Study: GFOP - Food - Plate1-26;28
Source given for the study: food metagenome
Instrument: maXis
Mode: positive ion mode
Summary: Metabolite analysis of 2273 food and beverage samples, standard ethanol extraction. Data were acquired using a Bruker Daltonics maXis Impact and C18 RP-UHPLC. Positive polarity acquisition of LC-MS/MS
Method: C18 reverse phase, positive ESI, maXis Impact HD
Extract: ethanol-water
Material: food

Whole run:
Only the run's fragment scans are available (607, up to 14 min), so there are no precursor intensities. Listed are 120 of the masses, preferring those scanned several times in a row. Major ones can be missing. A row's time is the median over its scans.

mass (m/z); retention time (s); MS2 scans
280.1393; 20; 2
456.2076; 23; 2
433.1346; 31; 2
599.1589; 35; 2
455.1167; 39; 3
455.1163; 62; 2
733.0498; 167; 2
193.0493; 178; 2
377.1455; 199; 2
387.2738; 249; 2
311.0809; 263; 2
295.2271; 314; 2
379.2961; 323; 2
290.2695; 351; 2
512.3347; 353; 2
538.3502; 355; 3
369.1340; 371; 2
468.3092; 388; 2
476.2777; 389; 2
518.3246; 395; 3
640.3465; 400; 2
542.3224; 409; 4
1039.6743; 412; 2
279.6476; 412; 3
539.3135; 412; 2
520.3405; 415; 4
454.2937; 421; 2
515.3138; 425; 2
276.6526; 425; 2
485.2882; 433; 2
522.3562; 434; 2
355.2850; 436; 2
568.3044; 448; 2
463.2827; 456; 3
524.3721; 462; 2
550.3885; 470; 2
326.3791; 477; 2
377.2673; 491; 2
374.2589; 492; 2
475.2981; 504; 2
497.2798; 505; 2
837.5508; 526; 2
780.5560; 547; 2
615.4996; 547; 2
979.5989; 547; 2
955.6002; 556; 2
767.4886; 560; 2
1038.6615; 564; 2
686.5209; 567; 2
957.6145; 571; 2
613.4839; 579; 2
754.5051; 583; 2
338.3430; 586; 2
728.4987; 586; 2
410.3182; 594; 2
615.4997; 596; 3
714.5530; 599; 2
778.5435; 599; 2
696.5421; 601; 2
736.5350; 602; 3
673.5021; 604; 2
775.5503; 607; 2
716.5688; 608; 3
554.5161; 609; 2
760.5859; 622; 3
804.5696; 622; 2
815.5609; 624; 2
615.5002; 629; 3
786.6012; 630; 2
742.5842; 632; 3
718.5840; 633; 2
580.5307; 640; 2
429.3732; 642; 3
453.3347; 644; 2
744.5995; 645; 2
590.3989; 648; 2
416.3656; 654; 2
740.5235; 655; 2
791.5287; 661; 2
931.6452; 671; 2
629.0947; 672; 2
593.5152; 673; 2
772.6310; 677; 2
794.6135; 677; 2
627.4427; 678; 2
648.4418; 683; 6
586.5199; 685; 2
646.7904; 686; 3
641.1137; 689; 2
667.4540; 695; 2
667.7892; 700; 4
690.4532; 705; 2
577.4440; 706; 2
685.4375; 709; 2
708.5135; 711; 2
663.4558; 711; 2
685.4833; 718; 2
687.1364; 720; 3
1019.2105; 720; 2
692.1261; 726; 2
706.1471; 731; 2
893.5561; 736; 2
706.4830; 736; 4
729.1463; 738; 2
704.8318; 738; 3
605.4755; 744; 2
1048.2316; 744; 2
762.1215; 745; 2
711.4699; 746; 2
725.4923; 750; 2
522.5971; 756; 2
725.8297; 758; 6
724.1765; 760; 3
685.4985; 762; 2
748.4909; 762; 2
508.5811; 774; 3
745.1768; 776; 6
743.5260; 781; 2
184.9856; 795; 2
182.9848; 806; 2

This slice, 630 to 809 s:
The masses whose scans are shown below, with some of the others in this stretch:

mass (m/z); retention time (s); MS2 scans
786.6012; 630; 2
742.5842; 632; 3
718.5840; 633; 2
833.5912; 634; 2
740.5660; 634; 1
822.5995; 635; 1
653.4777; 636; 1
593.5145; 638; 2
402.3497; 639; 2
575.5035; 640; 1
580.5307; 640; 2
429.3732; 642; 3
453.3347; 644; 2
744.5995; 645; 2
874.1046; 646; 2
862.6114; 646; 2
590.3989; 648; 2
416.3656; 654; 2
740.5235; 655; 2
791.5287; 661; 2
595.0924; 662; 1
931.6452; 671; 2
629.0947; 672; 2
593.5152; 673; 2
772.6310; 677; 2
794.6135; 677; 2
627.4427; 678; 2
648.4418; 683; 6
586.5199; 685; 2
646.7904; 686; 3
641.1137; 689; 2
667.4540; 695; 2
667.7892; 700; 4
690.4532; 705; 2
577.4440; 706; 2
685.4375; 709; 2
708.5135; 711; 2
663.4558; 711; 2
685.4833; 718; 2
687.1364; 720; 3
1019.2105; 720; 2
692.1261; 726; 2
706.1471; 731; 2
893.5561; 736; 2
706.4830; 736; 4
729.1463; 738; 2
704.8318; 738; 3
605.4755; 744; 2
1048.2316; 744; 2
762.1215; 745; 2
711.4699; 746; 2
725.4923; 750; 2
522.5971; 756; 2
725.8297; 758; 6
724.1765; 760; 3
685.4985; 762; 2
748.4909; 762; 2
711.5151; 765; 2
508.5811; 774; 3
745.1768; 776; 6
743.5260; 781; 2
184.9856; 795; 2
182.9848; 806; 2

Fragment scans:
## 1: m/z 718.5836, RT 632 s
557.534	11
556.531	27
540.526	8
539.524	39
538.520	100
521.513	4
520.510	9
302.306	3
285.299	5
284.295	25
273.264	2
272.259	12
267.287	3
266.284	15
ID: Likely the lipid HexCer 34:0;O3 (C40H79NO9, [M+H]+). (p = 0.77).
Peak assignments:
- 266.284 C18H36N+
- 272.259 C16H34NO2+
- 284.295 C18H38NO+
- 520.510 C34H66NO2+
- 538.520 C34H68NO3+
- 556.531 C34H70NO4+

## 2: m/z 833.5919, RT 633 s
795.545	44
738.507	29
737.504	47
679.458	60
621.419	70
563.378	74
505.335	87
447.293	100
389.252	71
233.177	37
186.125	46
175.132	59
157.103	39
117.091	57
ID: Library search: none. No formula scored well. Fragments with one fitting formula: 117.091 C6H13O2+.

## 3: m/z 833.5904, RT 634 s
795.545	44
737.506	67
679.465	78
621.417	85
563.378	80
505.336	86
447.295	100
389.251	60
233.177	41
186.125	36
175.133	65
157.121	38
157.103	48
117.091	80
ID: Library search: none. No formula scored well. Fragments with one fitting formula: 117.091 C6H13O2+.

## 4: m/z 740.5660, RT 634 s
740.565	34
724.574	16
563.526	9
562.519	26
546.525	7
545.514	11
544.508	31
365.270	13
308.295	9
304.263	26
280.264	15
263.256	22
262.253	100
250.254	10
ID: Appears at about the same time as scan 1, and the two masses fit one molecule, C40H79NO9, as [M+H]+ there and [M+Na]+ here. The ion is then C40H79NNaO9+.
Peak assignments:
- 262.253 C18H32N+
- 280.264 C18H34NO+
- 308.295 C20H38NO+
- 365.270 C22H37O4+
- 544.508 C34H67NNaO2+
- 740.565 C40H79NNaO9+ (precursor)

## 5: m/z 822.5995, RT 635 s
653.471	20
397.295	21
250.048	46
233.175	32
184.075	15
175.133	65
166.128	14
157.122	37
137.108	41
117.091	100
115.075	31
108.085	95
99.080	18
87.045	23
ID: Tentative composition C47H85NO8P+.
Peak assignments:
- 99.080 C6H11O+
- 115.075 C6H11O2+
- 117.091 C6H13O2+
- 157.122 C9H17O2+
- 175.133 C9H19O3+
- 233.175 C12H25O4+
- 250.048 C8H13NO6P+
- 397.295 C23H41O5+

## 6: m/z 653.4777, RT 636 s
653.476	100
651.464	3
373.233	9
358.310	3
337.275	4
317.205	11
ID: Tentative composition C39H66NaO6+. This scan alone may not settle the call.

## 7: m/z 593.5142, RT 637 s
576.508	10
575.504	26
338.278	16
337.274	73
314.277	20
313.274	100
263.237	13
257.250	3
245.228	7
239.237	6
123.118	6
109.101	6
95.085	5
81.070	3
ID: Tentative composition C37H69O5+.
Peak assignments:
- 95.085 C7H11+
- 109.101 C8H13+
- 123.118 C9H15+
- 239.237 C16H31O+
- 245.228 C18H29+
- 263.237 C18H31O+
- 313.274 C19H37O3+
- 337.274 C21H37O3+
- 575.504 C37H67O4+ (H2O lost)

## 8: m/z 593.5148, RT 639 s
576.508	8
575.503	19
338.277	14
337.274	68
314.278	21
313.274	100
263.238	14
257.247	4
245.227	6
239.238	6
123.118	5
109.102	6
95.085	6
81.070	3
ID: Tentative composition C37H69O5+.
Peak assignments:
- 95.085 C7H11+
- 109.102 C8H13+
- 123.118 C9H15+
- 239.238 C16H31O+
- 245.227 C18H29+
- 257.247 C16H33O2+
- 263.238 C18H31O+
- 313.274 C19H37O3+
- 337.274 C21H37O3+
- 575.503 C37H67O4+ (H2O lost)

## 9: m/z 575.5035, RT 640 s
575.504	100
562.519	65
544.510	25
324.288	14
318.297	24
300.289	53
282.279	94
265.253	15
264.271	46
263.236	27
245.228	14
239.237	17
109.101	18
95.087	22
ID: Tentative composition C37H67O4+. This scan alone may not settle the call. Some main peaks are unassigned, so the spectrum may be mixed.

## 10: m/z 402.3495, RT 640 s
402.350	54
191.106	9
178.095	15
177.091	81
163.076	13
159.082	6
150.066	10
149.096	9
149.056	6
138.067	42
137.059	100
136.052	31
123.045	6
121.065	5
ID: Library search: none. Tentative formulas, best first: C23H49NO2P+ 0.09. Fragments with one fitting formula: 149.096 C10H13O+.

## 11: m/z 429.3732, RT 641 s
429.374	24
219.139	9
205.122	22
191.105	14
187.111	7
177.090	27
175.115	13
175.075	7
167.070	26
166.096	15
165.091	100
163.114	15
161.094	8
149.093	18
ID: The ion is C29H49O2+. (p = 0.94). Class: Prenol lipids. This scan alone may not settle the call.
Peak assignments:
- 165.091 C10H13O2+
- 175.075 C11H11O2+
- 177.090 C11H13O2+
- 187.111 C13H15O+
- 205.122 C13H17O2+
- 429.374 C29H49O2+ (precursor)

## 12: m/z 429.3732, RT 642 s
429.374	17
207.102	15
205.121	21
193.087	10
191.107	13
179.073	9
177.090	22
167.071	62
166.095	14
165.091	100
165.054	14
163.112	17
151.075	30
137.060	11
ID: The ion is C29H49O2+. (p = 0.94). Class: Prenol lipids. This scan alone may not settle the call.
Peak assignments:
- 137.060 C8H9O2+
- 151.075 C9H11O2+
- 163.112 C11H15O+
- 165.091 C10H13O2+
- 177.090 C11H13O2+
- 191.107 C12H15O2+
- 429.374 C29H49O2+ (precursor)

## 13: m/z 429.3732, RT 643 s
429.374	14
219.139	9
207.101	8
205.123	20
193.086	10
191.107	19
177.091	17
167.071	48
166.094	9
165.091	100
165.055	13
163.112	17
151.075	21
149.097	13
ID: Tentative composition C29H49O2+. (p = 0.58).
Peak assignments:
- 149.097 C10H13O+
- 151.075 C9H11O2+
- 163.112 C11H15O+
- 165.091 C10H13O2+
- 177.091 C11H13O2+
- 191.107 C12H15O2+
- 205.123 C13H17O2+
- 219.139 C14H19O2+
- 429.374 C29H49O2+ (precursor)

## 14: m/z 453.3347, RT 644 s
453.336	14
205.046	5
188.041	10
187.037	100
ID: Tentative composition C28H46NaO3+. (p = 0.58).
Peak assignments:
- 187.037 C9H8NaO3+
- 453.336 C28H46NaO3+ (precursor)
Ranked candidates for C28H46O3 [M+Na]+:
- Cc1c(O)cc2c(c1C=O)OC(C)(CCCC(C)CCCC(C)CCCC(C)C)CC2, p=11%
- Cc1cc(O)c(C=O)c2c1OC(C)(CCCC(C)CCCC(C)CCCC(C)C)CC2, p=10%
- CC(=O)c1c(O)ccc2c1OC(C)(CCCC(C)CCCC(C)CCCC(C)C)CC2, p=6%
- CC(=O)c1cc2c(cc1O)OC(C)(CCCC(C)CCCC(C)CCCC(C)C)CC2, p=4%
- something else, p=69%

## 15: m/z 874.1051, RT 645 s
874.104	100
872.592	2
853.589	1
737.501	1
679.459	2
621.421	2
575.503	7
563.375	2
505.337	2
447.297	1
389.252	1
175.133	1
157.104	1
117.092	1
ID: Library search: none. No formula scored well. Fragments with one fitting formula: 117.092 C6H13O2+.

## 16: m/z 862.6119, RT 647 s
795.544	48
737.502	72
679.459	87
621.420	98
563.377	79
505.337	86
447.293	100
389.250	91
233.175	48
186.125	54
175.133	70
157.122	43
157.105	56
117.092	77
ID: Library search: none. No formula scored well. Fragments with one fitting formula: 117.092 C6H13O2+.

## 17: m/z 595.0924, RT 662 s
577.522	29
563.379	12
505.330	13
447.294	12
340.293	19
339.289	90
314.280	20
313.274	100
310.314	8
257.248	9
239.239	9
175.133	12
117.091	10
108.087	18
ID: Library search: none. No formula scored well. Fragments with one fitting formula: 117.091 C6H13O2+.

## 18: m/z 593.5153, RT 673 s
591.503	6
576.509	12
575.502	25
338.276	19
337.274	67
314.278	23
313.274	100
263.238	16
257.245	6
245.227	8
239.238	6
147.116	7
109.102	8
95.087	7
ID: Tentative composition C37H69O5+.
Peak assignments:
- 109.102 C8H13+
- 147.116 C11H15+
- 239.238 C16H31O+
- 245.227 C18H29+
- 263.238 C18H31O+
- 313.274 C19H37O3+
- 337.274 C21H37O3+
- 575.502 C37H67O4+ (H2O lost)
- 576.509 C37H68O4+•

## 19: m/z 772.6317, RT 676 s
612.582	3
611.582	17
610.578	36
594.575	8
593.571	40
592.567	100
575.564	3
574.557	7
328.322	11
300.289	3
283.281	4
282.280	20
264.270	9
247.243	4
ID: Ion C44H86NO9+, likely [M+H]+ of C44H85NO9; structure open. (p = 0.99). Class: Sphingolipids.
Peak assignments:
- 264.270 C18H34N+
- 282.280 C18H36NO+
- 328.322 C20H42NO2+
- 574.557 C38H72NO2+
- 592.567 C38H74NO3+
- 610.578 C38H76NO4+

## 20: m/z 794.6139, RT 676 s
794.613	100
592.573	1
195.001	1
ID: Elutes with scan 19, and together they fit one molecule, C44H85NO9, as [M+H]+ there and [M+Na]+ here. The ion is then C44H85NNaO9+.

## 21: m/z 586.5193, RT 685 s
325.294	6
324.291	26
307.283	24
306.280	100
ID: Ion C38H68NO3+, likely [M+H]+ of C38H67NO3; structure open. (p = 0.89). Class: Fatty Acyls.
Peak assignments:
- 306.280 C20H36NO+
- 324.291 C20H38NO2+
Ranked candidates for C38H67NO3 [M+H]+:
- CCCCCC=CCC=CCCCCCCCC(=O)NCCOC(=O)CCCCCCCC=CCC=CCCCCC (in silico), p=17%
- CCCCCC=CCC=CCCCCCCCC(=O)N(CCO)C(=O)CCCCCCCC=CCC=CCCCCC, p=14%
- something else, p=69%

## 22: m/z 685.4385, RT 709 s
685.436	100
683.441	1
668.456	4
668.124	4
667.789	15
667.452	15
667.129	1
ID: Tentative composition C42H63NaO4P+. Another ion of the same compound would help confirm this.

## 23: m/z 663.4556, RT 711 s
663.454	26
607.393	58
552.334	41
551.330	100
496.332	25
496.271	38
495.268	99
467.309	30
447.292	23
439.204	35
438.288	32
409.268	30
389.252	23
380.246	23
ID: [M+H]+ of C42H63O4P; probably Tris(2,4-di-tert-butylphenyl)phosphate, CC(C)(C)c1ccc(OP(=O)(Oc2ccc(C(C)(C)C)cc2C(C)(C)C)Oc2ccc(C(C)(C)C)cc2C(C)(C)C)c(C(C)(C)C)c1 or a near isomer. (p = 0.76). Class: Organic phosphoric acids and derivatives.
Peak assignments:
- 438.288 C25H43O4P+•
- 439.204 C26H32O4P+
- 495.268 C30H40O4P+
- 551.330 C34H48O4P+
- 607.393 C38H56O4P+ (C4H8 lost)
- 663.454 C42H64O4P+ (precursor)
Ranked candidates for C42H63O4P [M+H]+:
- Tris(2,4-di-tert-butylphenyl)phosphate, CC(C)(C)c1ccc(OP(=O)(Oc2ccc(C(C)(C)C)cc2C(C)(C)C)Oc2ccc(C(C)(C)C)cc2C(C)(C)C)c(C(C)(C)C)c1, p=47%
- tris(2,6-ditert-butylphenyl) phosphate, CC(C)(C)c1cccc(C(C)(C)C)c1OP(=O)(Oc1c(C(C)(C)C)cccc1C(C)(C)C)Oc1c(C(C)(C)C)cccc1C(C)(C)C, p=4%
- something else, p=49%

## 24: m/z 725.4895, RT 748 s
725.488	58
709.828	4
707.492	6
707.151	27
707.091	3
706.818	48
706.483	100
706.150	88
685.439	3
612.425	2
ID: Tentative composition C39H73NaO8P+. The selected precursor is its M+2 isotope peak.

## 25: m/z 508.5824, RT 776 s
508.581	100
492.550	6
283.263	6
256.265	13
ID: Tentative composition C35H74N+.

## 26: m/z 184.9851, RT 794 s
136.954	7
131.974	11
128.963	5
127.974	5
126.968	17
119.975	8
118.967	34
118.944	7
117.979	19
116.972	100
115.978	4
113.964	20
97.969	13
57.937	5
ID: Reads as inorganic or metal-containing ion. (p = 0.80)

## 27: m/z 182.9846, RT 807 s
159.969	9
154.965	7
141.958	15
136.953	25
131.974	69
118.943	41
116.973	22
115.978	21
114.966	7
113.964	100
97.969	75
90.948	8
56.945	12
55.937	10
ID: Reads as inorganic or metal-containing ion. (p = 0.80)

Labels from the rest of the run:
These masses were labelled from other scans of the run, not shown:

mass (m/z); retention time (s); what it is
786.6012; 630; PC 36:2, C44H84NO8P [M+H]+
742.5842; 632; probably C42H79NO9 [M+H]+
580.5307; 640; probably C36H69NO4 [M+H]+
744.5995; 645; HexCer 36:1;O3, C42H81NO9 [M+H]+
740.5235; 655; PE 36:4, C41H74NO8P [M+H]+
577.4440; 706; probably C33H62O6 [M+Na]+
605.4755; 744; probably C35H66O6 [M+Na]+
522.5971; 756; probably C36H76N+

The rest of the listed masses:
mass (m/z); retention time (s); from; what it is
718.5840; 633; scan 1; likely HexCer 34:0;O3, C40H79NO9 [M+H]+
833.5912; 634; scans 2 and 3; unknown
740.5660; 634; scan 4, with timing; probably [M+Na]+ of the molecule that gives 718.5840 (likely HexCer 34:0;O3)
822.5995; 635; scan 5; tentatively C47H85NO8P+
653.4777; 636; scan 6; tentatively C39H66NaO6+
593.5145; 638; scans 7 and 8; tentatively C37H69O5+
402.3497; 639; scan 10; unknown
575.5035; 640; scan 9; tentatively C37H67O4+ (the spectrum may be mixed)
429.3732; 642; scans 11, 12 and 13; probably C29H49O2+
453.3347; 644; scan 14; tentatively C28H46NaO3+
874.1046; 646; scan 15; unknown
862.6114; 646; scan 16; unknown
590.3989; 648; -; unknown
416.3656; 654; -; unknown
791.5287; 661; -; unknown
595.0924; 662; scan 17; unknown
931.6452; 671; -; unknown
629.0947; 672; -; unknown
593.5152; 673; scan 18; tentatively C37H69O5+
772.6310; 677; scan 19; probably C44H85NO9 [M+H]+
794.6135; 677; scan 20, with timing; probably [M+Na]+ of the molecule that gives 772.6310 (C44H85NO9)
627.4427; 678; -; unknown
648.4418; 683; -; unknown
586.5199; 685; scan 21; probably C38H67NO3 [M+H]+
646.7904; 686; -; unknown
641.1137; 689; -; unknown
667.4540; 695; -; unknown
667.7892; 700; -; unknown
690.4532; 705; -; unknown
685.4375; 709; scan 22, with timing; probably [M+Na]+ of the molecule that gives 663.4558 (likely Tris(2,4-di-tert-butylphenyl)phosphate or an isomer), usually a lab contaminant
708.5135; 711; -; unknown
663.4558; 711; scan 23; likely Tris(2,4-di-tert-butylphenyl)phosphate or an isomer, C42H63O4P [M+H]+, usually a lab contaminant
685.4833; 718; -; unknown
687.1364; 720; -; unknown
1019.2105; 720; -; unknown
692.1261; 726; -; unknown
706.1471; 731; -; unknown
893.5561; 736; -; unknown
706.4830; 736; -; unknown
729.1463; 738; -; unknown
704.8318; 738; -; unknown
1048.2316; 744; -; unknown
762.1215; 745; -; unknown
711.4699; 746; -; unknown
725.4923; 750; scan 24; perhaps an isotope peak of C39H73NaO8P+
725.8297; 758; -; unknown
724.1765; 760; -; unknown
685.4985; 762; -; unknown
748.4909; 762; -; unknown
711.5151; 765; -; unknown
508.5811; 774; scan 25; tentatively C35H74N+
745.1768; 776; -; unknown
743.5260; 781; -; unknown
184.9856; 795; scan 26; probably an inorganic or metal-containing ion
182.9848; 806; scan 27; probably an inorganic or metal-containing ion

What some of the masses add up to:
- At 633 s, 2 masses probably come from one molecule, likely HexCer 34:0;O3 (C40H79NO9): 718.5840 [M+H]+ and 740.5660 [M+Na]+.
- At 677 s, 2 masses probably come from one molecule, C44H85NO9: 772.6310 [M+H]+ and 794.6135 [M+Na]+.
- At 711 s, 2 masses probably come from one molecule, likely Tris(2,4-di-tert-butylphenyl)phosphate or an isomer (C42H63O4P), usually a lab contaminant: 663.4558 [M+H]+ and 685.4375 [M+Na]+.